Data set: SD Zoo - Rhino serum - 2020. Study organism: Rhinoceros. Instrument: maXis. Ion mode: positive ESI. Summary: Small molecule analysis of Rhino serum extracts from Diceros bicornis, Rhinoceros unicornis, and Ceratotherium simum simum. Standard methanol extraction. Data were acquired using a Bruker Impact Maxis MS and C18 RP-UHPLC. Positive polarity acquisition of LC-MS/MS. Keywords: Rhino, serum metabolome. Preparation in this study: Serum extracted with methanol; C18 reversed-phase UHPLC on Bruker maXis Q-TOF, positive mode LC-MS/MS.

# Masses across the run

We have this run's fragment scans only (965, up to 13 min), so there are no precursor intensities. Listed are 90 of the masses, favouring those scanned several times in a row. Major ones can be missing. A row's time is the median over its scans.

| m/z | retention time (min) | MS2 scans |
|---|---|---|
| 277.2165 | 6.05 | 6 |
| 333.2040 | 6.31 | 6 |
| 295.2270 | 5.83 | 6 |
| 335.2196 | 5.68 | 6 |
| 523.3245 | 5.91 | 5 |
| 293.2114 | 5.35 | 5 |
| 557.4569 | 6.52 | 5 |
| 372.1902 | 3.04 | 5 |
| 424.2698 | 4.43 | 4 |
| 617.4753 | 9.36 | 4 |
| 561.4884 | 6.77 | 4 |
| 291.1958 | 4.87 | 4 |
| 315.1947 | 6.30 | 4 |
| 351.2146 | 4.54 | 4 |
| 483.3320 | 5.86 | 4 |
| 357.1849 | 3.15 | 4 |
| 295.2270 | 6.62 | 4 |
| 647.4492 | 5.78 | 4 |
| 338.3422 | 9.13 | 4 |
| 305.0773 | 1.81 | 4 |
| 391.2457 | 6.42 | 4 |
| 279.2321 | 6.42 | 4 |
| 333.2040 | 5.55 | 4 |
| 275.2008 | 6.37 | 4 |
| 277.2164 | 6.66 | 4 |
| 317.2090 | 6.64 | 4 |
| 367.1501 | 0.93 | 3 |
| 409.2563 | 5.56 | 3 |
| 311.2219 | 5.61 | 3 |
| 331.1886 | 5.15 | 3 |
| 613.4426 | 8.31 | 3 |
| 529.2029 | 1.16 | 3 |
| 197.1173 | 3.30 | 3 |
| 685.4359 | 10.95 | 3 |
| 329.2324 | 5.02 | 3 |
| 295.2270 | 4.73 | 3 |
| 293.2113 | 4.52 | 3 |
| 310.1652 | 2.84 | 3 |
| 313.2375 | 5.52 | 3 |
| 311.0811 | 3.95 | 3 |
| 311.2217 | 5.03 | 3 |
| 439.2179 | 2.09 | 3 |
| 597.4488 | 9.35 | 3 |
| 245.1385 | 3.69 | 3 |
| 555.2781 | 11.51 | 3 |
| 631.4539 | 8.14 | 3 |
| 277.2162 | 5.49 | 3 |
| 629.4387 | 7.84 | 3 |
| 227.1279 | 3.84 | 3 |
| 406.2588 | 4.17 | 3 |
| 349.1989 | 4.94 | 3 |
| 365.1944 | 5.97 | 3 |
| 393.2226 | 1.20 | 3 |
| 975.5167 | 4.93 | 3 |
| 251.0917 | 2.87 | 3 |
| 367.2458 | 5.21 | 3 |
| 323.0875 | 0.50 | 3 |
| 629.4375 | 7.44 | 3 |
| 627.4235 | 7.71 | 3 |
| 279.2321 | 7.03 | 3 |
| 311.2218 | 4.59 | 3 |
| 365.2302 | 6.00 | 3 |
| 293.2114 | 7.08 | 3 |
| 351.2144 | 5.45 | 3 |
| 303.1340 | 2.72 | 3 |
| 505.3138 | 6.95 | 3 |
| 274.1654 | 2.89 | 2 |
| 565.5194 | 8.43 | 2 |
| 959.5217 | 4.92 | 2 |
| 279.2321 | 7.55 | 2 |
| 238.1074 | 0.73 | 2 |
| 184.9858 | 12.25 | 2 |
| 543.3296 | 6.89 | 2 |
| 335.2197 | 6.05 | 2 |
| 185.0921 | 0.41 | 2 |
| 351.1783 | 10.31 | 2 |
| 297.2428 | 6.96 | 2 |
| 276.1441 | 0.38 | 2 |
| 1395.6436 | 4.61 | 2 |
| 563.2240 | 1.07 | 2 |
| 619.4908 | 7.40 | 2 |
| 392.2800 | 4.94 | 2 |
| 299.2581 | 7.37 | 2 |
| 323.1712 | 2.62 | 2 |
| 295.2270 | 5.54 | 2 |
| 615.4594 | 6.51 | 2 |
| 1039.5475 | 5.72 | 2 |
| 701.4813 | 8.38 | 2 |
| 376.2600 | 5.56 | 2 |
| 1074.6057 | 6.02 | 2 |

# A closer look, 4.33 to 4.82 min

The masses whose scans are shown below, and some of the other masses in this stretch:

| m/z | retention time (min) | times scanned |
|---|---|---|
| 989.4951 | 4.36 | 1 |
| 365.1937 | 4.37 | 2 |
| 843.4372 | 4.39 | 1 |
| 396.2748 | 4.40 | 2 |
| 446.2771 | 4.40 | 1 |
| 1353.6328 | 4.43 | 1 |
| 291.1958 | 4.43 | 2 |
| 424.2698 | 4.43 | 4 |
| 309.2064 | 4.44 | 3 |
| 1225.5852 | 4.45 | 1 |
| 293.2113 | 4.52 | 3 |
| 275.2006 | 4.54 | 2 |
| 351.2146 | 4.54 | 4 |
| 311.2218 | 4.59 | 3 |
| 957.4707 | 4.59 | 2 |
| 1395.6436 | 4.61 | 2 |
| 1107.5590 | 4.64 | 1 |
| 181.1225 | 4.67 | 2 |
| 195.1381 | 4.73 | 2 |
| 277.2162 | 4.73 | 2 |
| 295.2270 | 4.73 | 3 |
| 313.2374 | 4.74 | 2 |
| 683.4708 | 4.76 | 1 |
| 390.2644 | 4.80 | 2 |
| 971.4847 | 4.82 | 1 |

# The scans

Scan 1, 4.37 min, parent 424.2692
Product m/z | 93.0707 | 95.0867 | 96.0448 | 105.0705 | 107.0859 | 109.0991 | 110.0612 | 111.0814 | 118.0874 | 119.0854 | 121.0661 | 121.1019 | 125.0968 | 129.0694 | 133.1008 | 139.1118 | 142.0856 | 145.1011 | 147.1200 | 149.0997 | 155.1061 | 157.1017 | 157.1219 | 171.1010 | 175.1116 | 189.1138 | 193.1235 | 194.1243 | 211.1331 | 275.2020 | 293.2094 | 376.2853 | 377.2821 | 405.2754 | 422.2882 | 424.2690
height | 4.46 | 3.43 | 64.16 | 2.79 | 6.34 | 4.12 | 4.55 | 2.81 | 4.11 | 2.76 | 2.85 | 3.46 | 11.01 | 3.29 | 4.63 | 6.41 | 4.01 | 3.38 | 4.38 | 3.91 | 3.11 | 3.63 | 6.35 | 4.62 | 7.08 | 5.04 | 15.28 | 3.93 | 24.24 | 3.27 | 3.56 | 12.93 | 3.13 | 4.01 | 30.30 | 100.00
By mass alone: 157.1017 C12H13+, 145.1011 C11H13+, 139.1118 C9H15O+, 125.0968 C8H13O+, 121.1019 C9H13+, 107.0859 C8H11+, 96.0448 C5H6NO+.

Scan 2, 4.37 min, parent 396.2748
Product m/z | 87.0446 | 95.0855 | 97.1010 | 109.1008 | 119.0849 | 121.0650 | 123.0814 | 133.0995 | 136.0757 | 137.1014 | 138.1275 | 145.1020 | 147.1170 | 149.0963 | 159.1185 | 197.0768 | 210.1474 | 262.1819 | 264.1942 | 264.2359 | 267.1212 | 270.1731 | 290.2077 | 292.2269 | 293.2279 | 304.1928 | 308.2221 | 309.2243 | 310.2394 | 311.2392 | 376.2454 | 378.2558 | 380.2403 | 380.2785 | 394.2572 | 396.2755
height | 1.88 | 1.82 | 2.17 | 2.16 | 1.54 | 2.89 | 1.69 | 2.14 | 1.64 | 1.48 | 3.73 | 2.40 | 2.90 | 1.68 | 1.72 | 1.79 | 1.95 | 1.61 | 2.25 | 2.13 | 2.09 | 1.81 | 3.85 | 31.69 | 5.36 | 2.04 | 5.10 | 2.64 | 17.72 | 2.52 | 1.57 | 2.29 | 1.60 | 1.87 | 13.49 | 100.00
Best ion formula, uncertain: C22H38NO5+. (p = 0.84).
Peak assignments: m/z 87.0446 C4H7O2+; m/z 95.0855 C7H11+; m/z 97.1010 C7H13+; m/z 109.1008 C8H13+; m/z 119.0849 C9H11+; m/z 121.0650 C8H9O+; m/z 123.0814 C8H11O+; m/z 136.0757 C8H10NO+; m/z 138.1275 C9H16N+; m/z 145.1020 C11H13+; m/z 147.1170 C11H15+; m/z 149.0963 C10H13O+; m/z 292.2269 C18H30NO2+; m/z 308.2221 C18H30NO3+ loss of C4H8O2; m/z 310.2394 C18H32NO3+ loss of C4H6O2; m/z 396.2755 C22H38NO5+ (precursor)
Possible structures for C22H34O5 [M+NH4]+ (probability): 0.11 Pleuromutilin, C=CC1(C)CC(OC(=O)CO)C2(C)C(C)CCC3(CCC(=O)C32)C(C)C1O; 0.89 not listed

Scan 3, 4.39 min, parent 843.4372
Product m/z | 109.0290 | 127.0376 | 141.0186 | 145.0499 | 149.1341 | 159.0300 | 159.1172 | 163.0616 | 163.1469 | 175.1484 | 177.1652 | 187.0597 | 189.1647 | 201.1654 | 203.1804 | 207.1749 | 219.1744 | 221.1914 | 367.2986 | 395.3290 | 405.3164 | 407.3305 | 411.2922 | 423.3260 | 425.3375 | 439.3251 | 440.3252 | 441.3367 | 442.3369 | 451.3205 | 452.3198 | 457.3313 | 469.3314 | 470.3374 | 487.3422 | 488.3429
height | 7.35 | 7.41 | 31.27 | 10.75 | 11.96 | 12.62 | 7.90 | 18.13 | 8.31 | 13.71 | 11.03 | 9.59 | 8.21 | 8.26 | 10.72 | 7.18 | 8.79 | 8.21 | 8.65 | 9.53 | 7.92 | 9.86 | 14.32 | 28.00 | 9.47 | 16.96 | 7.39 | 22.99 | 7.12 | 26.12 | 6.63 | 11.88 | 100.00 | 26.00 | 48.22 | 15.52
C42H67O17+; most likely C42H66O17 as [M+H]+. No structure assigned. (p = 0.90).
Peak assignments: m/z 109.0290 C6H5O2+; m/z 141.0186 C6H5O4+; m/z 145.0499 C6H9O4+; m/z 159.0300 C6H7O5+; m/z 159.1172 C12H15+; m/z 175.1484 C13H19+; m/z 177.1652 C13H21+; m/z 187.0597 C8H11O5+; m/z 189.1647 C14H21+; m/z 203.1804 C15H23+; m/z 207.1749 C14H23O+; m/z 219.1744 C15H23O+; m/z 221.1914 C15H25O+; m/z 405.3164 C29H41O+; m/z 423.3260 C29H43O2+; m/z 441.3367 C29H45O3+; m/z 457.3313 C29H45O4+; m/z 469.3314 C30H45O4+; m/z 487.3422 C30H47O5+

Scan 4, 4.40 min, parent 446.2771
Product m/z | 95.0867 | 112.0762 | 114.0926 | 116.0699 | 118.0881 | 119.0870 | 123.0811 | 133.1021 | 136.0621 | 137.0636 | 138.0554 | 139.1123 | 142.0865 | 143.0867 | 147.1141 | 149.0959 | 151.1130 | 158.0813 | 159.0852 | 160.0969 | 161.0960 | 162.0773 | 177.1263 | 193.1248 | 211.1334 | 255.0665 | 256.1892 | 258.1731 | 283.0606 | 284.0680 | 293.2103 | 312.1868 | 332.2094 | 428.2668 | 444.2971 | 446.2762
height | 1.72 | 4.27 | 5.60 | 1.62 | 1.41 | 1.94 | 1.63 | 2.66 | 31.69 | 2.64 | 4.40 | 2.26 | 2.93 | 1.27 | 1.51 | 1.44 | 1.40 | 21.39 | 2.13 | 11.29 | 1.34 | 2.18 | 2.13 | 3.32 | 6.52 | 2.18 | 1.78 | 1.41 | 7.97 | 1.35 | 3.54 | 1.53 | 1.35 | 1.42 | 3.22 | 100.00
By mass alone: 160.0969 C7H14NO3+, 158.0813 C7H12NO3+, 142.0865 C7H12NO2+, 139.1123 C9H15O+, 138.0554 C7H8NO2+, 136.0621 C5H6N5+, 123.0811 C8H11O+, 112.0762 C6H10NO+. Commonly read as 136.0621 (protonated adenine), though other structures fit.

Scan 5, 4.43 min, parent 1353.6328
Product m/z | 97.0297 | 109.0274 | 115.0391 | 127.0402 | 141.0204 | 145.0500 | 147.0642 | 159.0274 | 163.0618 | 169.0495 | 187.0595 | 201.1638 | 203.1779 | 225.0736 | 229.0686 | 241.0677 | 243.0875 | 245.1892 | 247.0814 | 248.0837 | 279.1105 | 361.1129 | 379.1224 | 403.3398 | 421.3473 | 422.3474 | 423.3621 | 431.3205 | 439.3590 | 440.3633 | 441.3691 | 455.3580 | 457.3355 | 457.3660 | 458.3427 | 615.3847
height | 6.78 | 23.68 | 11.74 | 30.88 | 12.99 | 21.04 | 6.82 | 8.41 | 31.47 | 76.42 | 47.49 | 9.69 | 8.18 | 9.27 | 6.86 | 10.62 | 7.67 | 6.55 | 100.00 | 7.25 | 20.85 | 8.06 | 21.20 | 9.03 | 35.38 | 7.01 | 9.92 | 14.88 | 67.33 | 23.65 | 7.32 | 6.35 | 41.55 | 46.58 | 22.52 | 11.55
By mass alone: 145.0500 C6H9O4+, 115.0391 C5H7O3+.

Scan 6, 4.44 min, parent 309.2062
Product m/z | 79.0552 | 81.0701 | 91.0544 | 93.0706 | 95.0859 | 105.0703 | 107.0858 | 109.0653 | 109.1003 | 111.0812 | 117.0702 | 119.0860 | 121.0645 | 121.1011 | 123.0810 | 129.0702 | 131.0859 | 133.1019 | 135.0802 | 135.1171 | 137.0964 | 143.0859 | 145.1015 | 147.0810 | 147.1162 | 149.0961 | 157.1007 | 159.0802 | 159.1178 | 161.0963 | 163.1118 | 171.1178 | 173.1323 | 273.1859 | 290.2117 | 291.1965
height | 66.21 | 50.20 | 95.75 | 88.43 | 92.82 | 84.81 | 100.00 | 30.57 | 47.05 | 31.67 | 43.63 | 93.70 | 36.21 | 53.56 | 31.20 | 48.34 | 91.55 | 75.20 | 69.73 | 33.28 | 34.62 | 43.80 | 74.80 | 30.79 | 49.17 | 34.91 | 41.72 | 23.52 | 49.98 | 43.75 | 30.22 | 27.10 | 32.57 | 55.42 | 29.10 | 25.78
Composition C18H29O4+; not identified further. (p = 0.97).
Peak assignments: m/z 79.0552 C6H7+; m/z 81.0701 C6H9+; m/z 91.0544 C7H7+; m/z 93.0706 C7H9+; m/z 95.0859 C7H11+; m/z 105.0703 C8H9+; m/z 107.0858 C8H11+; m/z 109.0653 C7H9O+; m/z 111.0812 C7H11O+; m/z 117.0702 C9H9+; m/z 119.0860 C9H11+; m/z 121.0645 C8H9O+; m/z 121.1011 C9H13+; m/z 123.0810 C8H11O+; m/z 129.0702 C10H9+; m/z 131.0859 C10H11+; m/z 133.1019 C10H13+; m/z 135.0802 C9H11O+; m/z 135.1171 C10H15+; m/z 137.0964 C9H13O+; m/z 143.0859 C11H11+; m/z 145.1015 C11H13+; m/z 147.0810 C10H11O+; m/z 147.1162 C11H15+; m/z 149.0961 C10H13O+; m/z 157.1007 C12H13+; m/z 159.0802 C11H11O+; m/z 159.1178 C12H15+; m/z 161.0963 C11H13O+; m/z 163.1118 C11H15O+; m/z 173.1323 C13H17+; m/z 273.1859 C18H25O2+ loss of 2 H2O; m/z 291.1965 C18H27O3+ loss of H2O

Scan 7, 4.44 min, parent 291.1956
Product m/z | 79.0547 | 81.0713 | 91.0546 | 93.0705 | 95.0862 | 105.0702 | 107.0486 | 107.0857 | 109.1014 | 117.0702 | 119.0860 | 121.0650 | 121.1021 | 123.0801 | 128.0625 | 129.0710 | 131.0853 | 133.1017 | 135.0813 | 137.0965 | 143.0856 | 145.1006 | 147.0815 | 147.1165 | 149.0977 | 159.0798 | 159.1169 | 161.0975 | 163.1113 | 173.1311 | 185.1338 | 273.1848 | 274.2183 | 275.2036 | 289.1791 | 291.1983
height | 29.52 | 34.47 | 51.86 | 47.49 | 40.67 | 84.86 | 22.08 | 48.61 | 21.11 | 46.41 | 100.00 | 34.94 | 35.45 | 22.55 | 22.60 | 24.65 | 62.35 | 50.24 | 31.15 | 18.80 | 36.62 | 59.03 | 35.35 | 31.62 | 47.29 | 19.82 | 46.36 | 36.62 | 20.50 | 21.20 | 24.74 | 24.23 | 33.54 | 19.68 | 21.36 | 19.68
Composition C18H27O3+; not identified further. (p = 1.00).
Peak assignments: m/z 79.0547 C6H7+; m/z 91.0546 C7H7+; m/z 93.0705 C7H9+; m/z 95.0862 C7H11+; m/z 105.0702 C8H9+; m/z 107.0486 C7H7O+; m/z 107.0857 C8H11+; m/z 109.1014 C8H13+; m/z 117.0702 C9H9+; m/z 119.0860 C9H11+; m/z 121.0650 C8H9O+; m/z 121.1021 C9H13+; m/z 123.0801 C8H11O+; m/z 128.0625 C10H8+•; m/z 129.0710 C10H9+; m/z 131.0853 C10H11+; m/z 133.1017 C10H13+; m/z 135.0813 C9H11O+; m/z 137.0965 C9H13O+; m/z 143.0856 C11H11+; m/z 145.1006 C11H13+; m/z 147.0815 C10H11O+; m/z 147.1165 C11H15+; m/z 159.1169 C12H15+; m/z 163.1113 C11H15O+; m/z 185.1338 C14H17+; m/z 273.1848 C18H25O2+ loss of H2O; m/z 291.1983 C18H27O3+ (precursor)
Possible structures for C18H26O3 [M+H]+ (probability): 0.22 CCC=CC=C1C(=O)C=CC1CCCCCCCC(=O)O; 0.78 not listed

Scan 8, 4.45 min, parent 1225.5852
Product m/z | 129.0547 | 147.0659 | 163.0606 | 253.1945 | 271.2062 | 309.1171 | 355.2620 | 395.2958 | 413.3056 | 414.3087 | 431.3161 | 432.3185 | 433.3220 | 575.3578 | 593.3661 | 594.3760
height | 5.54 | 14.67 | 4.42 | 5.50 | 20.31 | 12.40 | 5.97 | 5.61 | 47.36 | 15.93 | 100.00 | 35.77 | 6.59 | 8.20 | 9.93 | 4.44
C57H92O28, [M+H]+, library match (level 2). SMILES CC1OC(OC2C(CO)OC(OC3CCC4(C)C(=CCC5C4CCC4(C)C5CC5OC6(CCC(C)(COC7OC(CO)C(O)C(O)C7O)O6)C(C)C54)C3)C(OC3OC(CO)C(O)C(OC4OC(CO)C(O)C(O)C4O)C3O)C2O)C(O)C(O)C1O No standard was run, so an isomer is possible. Compound class: Lipids and lipid-like molecules / Steroids and steroid derivatives.
Peak assignments: m/z 129.0547 C6H9O3+; m/z 147.0659 C6H11O4+; m/z 163.0606 C6H11O5+; m/z 271.2062 C19H27O+; m/z 395.2958 C27H39O2+; m/z 413.3056 C27H41O3+; m/z 431.3161 C27H43O4+

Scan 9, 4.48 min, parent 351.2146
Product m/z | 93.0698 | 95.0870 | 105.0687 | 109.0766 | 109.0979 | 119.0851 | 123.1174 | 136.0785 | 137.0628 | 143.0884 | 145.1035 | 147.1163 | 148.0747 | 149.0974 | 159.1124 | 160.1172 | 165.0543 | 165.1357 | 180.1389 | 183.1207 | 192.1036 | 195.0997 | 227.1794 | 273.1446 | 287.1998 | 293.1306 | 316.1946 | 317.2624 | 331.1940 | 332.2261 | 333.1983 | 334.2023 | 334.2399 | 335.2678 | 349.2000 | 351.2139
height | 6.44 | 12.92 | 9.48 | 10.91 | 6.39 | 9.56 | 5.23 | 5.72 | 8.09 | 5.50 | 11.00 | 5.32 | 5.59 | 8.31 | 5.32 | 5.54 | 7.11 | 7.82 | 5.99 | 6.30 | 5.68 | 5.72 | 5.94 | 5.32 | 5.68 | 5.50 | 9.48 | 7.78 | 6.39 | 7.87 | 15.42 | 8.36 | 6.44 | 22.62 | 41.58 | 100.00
Neutral losses: CH2O2 + H2O to 287.1998. By mass alone: 123.1174 C9H15+, 109.0766 C6H9N2+, 93.0698 C7H9+.

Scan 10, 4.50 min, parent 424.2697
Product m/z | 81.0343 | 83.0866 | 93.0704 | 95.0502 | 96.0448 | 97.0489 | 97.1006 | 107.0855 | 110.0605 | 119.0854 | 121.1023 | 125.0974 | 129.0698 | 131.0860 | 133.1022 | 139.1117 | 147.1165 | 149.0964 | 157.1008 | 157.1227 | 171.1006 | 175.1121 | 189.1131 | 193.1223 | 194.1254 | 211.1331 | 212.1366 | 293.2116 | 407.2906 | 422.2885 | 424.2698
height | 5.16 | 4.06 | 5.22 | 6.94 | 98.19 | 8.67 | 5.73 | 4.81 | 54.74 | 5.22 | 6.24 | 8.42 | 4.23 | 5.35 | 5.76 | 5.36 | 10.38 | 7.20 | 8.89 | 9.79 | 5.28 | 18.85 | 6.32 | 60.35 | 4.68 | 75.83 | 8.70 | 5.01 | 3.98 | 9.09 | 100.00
Ion C23H38NO6+; neutral C23H37NO6, RDBE 6; structure open.
Peak assignments: m/z 81.0343 C5H5O+; m/z 83.0866 C6H11+; m/z 93.0704 C7H9+; m/z 95.0502 C6H7O+; m/z 96.0448 C5H6NO+; m/z 97.1006 C7H13+; m/z 107.0855 C8H11+; m/z 110.0605 C6H8NO+; m/z 119.0854 C9H11+; m/z 121.1023 C9H13+; m/z 125.0974 C8H13O+; m/z 129.0698 C10H9+; m/z 131.0860 C10H11+; m/z 133.1022 C10H13+; m/z 139.1117 C9H15O+; m/z 147.1165 C11H15+; m/z 149.0964 C10H13O+; m/z 157.1008 C12H13+; m/z 157.1227 C9H17O2+; m/z 175.1121 C12H15O+; m/z 189.1131 C9H17O4+; m/z 193.1223 C12H17O2+; m/z 211.1331 C12H19O3+; m/z 293.2116 C18H29O3+; m/z 424.2698 C23H38NO6+ (precursor)

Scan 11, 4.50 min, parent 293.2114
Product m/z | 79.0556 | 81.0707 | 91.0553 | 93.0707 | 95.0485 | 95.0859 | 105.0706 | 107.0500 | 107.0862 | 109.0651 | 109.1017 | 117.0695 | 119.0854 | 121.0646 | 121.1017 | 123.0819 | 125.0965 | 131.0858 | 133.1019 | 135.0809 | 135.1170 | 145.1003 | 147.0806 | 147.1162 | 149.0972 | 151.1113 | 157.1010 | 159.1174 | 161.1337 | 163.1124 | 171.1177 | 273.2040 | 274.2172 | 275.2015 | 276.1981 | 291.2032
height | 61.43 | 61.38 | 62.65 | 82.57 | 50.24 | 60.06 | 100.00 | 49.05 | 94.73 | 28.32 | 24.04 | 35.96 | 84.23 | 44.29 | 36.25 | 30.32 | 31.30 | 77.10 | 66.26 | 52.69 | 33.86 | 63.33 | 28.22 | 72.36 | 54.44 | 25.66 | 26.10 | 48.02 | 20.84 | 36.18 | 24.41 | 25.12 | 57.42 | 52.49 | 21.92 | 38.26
C18H29O3+; most likely C18H28O3 as [M+H]+. No structure assigned. (p = 0.76).
Peak assignments: m/z 81.0707 C6H9+; m/z 91.0553 C7H7+; m/z 93.0707 C7H9+; m/z 95.0485 C6H7O+; m/z 95.0859 C7H11+; m/z 105.0706 C8H9+; m/z 107.0500 C7H7O+; m/z 107.0862 C8H11+; m/z 109.0651 C7H9O+; m/z 109.1017 C8H13+; m/z 117.0695 C9H9+; m/z 119.0854 C9H11+; m/z 121.0646 C8H9O+; m/z 121.1017 C9H13+; m/z 125.0965 C8H13O+; m/z 131.0858 C10H11+; m/z 133.1019 C10H13+; m/z 135.0809 C9H11O+; m/z 135.1170 C10H15+; m/z 147.0806 C10H11O+; m/z 147.1162 C11H15+; m/z 149.0972 C10H13O+; m/z 151.1113 C10H15O+; m/z 157.1010 C12H13+; m/z 159.1174 C12H15+; m/z 161.1337 C12H17+; m/z 163.1124 C11H15O+; m/z 275.2015 C18H27O2+ loss of H2O

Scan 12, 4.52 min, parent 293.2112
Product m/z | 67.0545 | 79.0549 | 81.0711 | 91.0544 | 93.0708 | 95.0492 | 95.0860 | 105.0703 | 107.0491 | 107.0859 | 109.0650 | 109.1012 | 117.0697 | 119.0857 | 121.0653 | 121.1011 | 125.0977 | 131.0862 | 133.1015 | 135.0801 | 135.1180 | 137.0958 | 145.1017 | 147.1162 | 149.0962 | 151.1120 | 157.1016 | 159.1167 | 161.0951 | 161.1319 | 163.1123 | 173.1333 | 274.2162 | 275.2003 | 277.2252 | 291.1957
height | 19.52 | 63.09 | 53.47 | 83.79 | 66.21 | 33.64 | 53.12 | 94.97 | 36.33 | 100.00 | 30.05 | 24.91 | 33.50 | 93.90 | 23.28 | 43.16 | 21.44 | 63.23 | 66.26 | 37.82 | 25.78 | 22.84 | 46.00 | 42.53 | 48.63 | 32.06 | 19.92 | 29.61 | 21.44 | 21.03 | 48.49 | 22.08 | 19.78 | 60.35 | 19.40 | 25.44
C18H29O3+; most likely C18H28O3 as [M+H]+. No structure assigned. (p = 0.77).
Peak assignments: m/z 67.0545 C5H7+; m/z 79.0549 C6H7+; m/z 91.0544 C7H7+; m/z 93.0708 C7H9+; m/z 95.0492 C6H7O+; m/z 95.0860 C7H11+; m/z 105.0703 C8H9+; m/z 107.0491 C7H7O+; m/z 107.0859 C8H11+; m/z 109.0650 C7H9O+; m/z 109.1012 C8H13+; m/z 117.0697 C9H9+; m/z 119.0857 C9H11+; m/z 121.0653 C8H9O+; m/z 121.1011 C9H13+; m/z 131.0862 C10H11+; m/z 133.1015 C10H13+; m/z 135.0801 C9H11O+; m/z 135.1180 C10H15+; m/z 137.0958 C9H13O+; m/z 145.1017 C11H13+; m/z 147.1162 C11H15+; m/z 149.0962 C10H13O+; m/z 151.1120 C10H15O+; m/z 157.1016 C12H13+; m/z 159.1167 C12H15+; m/z 163.1123 C11H15O+; m/z 173.1333 C13H17+; m/z 275.2003 C18H27O2+ loss of H2O

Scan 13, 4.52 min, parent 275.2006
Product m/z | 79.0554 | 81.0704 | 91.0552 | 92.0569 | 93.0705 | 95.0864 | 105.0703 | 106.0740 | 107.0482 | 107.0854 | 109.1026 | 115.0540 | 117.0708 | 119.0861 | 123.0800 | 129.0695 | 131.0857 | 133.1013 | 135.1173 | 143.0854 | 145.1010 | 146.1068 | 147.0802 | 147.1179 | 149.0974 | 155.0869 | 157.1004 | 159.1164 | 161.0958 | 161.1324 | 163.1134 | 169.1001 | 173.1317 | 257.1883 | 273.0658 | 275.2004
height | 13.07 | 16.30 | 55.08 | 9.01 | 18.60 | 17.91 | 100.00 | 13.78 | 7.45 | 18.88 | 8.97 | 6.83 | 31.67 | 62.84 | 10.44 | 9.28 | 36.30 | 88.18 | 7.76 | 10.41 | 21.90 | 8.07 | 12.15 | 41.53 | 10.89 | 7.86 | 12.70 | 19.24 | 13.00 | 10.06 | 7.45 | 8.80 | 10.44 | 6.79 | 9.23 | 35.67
Elutes with scan 11, and the two masses fit one molecule, C18H28O3, as [M+H]+ there and [M+H-H2O]+ here. So this ion is probably C18H27O2+.
Peak assignments: m/z 79.0554 C6H7+; m/z 81.0704 C6H9+; m/z 91.0552 C7H7+; m/z 93.0705 C7H9+; m/z 95.0864 C7H11+; m/z 105.0703 C8H9+; m/z 107.0854 C8H11+; m/z 115.0540 C9H7+; m/z 117.0708 C9H9+; m/z 119.0861 C9H11+; m/z 123.0800 C8H11O+; m/z 129.0695 C10H9+; m/z 131.0857 C10H11+; m/z 133.1013 C10H13+; m/z 135.1173 C10H15+; m/z 143.0854 C11H11+; m/z 145.1010 C11H13+; m/z 147.0802 C10H11O+; m/z 147.1179 C11H15+; m/z 149.0974 C10H13O+; m/z 159.1164 C12H15+; m/z 161.0958 C11H13O+; m/z 161.1324 C12H17+; m/z 275.2004 C18H27O2+ (precursor)

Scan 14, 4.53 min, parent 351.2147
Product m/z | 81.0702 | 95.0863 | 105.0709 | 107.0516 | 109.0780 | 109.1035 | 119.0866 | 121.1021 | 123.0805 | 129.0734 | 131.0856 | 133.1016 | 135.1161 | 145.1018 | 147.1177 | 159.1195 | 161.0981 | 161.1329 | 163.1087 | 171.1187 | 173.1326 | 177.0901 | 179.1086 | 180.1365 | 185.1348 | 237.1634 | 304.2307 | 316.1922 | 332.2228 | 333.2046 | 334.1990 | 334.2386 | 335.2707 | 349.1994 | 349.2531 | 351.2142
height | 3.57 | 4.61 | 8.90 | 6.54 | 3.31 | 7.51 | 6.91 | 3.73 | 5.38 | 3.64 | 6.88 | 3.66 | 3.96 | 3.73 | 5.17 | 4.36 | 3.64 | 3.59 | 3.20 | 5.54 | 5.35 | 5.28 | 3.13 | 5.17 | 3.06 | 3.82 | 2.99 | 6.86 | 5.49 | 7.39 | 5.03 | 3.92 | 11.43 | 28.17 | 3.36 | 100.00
Best ion formula, uncertain: C18H32NaO5+. The call may need more than this one scan.

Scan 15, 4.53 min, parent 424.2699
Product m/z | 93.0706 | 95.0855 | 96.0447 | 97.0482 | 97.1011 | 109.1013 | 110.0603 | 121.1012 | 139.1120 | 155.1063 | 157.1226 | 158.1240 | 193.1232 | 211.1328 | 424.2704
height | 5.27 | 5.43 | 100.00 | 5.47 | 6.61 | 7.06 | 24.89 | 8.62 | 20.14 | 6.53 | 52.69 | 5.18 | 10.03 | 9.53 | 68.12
Tentative formulas, best first: C23H38NO6+, score 0.77. Under C23H38NO6+: fragments: 211.1328 C12H19O3+, 193.1232 C12H17O2+, 157.1226 C9H17O2+, 155.1063 C9H15O2+, 139.1120 C9H15O+, 121.1012 C9H13+, 110.0603 C6H8NO+, 109.1013 C8H13+, 97.1011 C7H13+, 96.0447 C5H6NO+, 95.0855 C7H11+, 93.0706 C7H9+.

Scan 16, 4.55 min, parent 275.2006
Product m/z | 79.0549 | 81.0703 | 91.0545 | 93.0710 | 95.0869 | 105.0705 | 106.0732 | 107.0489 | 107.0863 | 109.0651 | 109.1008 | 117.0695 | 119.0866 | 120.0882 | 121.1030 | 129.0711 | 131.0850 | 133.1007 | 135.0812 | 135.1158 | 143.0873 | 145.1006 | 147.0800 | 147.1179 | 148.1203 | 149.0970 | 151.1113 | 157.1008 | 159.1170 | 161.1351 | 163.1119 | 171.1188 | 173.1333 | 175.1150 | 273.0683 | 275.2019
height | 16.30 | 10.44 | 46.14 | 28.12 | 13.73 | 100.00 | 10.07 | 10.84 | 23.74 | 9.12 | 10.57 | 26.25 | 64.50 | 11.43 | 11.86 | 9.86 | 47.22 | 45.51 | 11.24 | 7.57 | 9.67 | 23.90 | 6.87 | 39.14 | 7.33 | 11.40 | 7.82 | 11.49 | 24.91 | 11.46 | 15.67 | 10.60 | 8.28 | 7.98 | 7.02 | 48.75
Comes out with scan 11, and the two masses fit one molecule, C18H28O3, as [M+H]+ there and [M+H-H2O]+ here. That would make the ion C18H27O2+.
Peak assignments: m/z 79.0549 C6H7+; m/z 81.0703 C6H9+; m/z 91.0545 C7H7+; m/z 93.0710 C7H9+; m/z 105.0705 C8H9+; m/z 107.0489 C7H7O+; m/z 107.0863 C8H11+; m/z 109.0651 C7H9O+; m/z 109.1008 C8H13+; m/z 117.0695 C9H9+; m/z 119.0866 C9H11+; m/z 129.0711 C10H9+; m/z 131.0850 C10H11+; m/z 133.1007 C10H13+; m/z 135.0812 C9H11O+; m/z 145.1006 C11H13+; m/z 147.0800 C10H11O+; m/z 147.1179 C11H15+; m/z 149.0970 C10H13O+; m/z 151.1113 C10H15O+; m/z 157.1008 C12H13+; m/z 159.1170 C12H15+; m/z 163.1119 C11H15O+; m/z 173.1333 C13H17+; m/z 275.2019 C18H27O2+ (precursor)

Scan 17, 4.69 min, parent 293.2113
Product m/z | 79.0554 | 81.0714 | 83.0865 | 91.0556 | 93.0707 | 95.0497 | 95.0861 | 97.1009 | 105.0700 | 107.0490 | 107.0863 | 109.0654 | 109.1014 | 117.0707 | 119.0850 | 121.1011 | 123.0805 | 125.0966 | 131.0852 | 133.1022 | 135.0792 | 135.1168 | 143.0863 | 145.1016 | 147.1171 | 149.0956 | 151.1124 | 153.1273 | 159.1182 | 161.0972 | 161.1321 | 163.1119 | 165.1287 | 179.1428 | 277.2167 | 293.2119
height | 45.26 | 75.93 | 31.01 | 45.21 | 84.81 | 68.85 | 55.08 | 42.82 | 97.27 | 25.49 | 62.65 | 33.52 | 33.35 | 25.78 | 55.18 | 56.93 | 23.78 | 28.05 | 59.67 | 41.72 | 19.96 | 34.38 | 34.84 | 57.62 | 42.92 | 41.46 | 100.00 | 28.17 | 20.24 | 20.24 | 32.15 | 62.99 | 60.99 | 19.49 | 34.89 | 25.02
C18H29O3+; most likely C18H28O3 as [M+H]+. No structure assigned. (p = 0.84). Class: Fatty Acyls.
Peak assignments: m/z 83.0865 C6H11+; m/z 93.0707 C7H9+; m/z 95.0497 C6H7O+; m/z 95.0861 C7H11+; m/z 97.1009 C7H13+; m/z 105.0700 C8H9+; m/z 107.0490 C7H7O+; m/z 107.0863 C8H11+; m/z 109.0654 C7H9O+; m/z 109.1014 C8H13+; m/z 117.0707 C9H9+; m/z 119.0850 C9H11+; m/z 121.1011 C9H13+; m/z 123.0805 C8H11O+; m/z 125.0966 C8H13O+; m/z 131.0852 C10H11+; m/z 133.1022 C10H13+; m/z 135.1168 C10H15+; m/z 143.0863 C11H11+; m/z 145.1016 C11H13+; m/z 147.1171 C11H15+; m/z 149.0956 C10H13O+; m/z 151.1124 C10H15O+; m/z 153.1273 C10H17O+; m/z 159.1182 C12H15+; m/z 161.0972 C11H13O+; m/z 161.1321 C12H17+; m/z 163.1119 C11H15O+; m/z 165.1287 C11H17O+; m/z 179.1428 C12H19O+; m/z 293.2119 C18H29O3+ (precursor)

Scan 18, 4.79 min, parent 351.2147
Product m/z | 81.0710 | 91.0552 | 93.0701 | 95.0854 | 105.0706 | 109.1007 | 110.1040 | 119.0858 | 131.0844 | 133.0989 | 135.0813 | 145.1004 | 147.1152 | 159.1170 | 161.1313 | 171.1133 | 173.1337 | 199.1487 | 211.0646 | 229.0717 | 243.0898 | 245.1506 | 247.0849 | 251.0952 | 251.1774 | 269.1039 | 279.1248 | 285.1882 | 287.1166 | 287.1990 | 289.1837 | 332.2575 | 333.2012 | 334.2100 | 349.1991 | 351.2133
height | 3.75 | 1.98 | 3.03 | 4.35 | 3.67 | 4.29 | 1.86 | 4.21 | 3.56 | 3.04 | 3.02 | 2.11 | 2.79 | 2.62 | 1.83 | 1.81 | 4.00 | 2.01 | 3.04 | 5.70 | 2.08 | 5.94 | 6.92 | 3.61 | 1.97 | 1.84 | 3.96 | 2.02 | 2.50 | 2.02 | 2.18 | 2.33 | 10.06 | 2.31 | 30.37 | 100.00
Best ion formula, uncertain: C18H32NaO5+. A better scan would help confirm this.

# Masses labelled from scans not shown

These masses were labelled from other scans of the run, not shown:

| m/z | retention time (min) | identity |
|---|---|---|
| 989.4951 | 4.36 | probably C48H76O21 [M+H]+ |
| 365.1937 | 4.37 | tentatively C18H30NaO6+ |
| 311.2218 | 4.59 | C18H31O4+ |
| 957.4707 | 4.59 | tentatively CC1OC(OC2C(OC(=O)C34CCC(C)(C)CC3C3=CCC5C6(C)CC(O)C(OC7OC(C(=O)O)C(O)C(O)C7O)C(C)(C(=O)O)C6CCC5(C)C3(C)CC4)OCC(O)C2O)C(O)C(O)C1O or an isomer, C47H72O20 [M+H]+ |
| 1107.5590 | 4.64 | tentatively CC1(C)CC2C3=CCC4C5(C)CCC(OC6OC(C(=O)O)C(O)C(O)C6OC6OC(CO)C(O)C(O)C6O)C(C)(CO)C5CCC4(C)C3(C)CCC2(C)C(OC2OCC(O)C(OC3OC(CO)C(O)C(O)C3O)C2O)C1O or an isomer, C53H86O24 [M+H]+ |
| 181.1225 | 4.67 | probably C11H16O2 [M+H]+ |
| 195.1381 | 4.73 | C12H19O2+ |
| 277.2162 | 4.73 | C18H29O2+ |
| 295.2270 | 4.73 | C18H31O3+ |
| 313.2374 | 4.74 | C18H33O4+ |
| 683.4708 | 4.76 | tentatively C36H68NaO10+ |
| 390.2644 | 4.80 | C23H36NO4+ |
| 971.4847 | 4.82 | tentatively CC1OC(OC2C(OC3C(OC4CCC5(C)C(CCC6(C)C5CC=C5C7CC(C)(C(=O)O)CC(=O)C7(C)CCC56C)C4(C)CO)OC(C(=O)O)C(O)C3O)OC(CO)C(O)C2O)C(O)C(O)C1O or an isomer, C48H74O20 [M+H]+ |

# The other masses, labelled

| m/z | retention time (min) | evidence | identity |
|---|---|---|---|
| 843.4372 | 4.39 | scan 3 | probably C42H66O17 [M+H]+ |
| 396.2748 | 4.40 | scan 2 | tentatively C22H38NO5+ |
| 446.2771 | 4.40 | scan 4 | unlabelled |
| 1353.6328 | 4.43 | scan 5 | unlabelled |
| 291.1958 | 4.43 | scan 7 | C18H27O3+ |
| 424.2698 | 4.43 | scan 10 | C23H38NO6+ |
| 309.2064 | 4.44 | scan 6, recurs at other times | C18H29O4+ (perhaps background, or a peak's tail) |
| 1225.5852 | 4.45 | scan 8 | putatively CC1OC(OC2C(CO)OC(OC3CCC4(C)C(=CCC5C4CCC4(C)C5CC5OC6(CCC(C)(COC7OC(CO)C(O)C(O)C7O)O6)C(C)C54)C3)C(OC3OC(CO)C(O)C(OC4OC(CO)C(O)C(O)C4O)C3O)C2O)C(O)C(O)C1O or an isomer, C57H92O28 [M+H]+ |
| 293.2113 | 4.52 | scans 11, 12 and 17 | probably C18H28O3 [M+H]+ |
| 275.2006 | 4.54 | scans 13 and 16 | C18H27O2+ |
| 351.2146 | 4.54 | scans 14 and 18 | tentatively C18H32NaO5+ |
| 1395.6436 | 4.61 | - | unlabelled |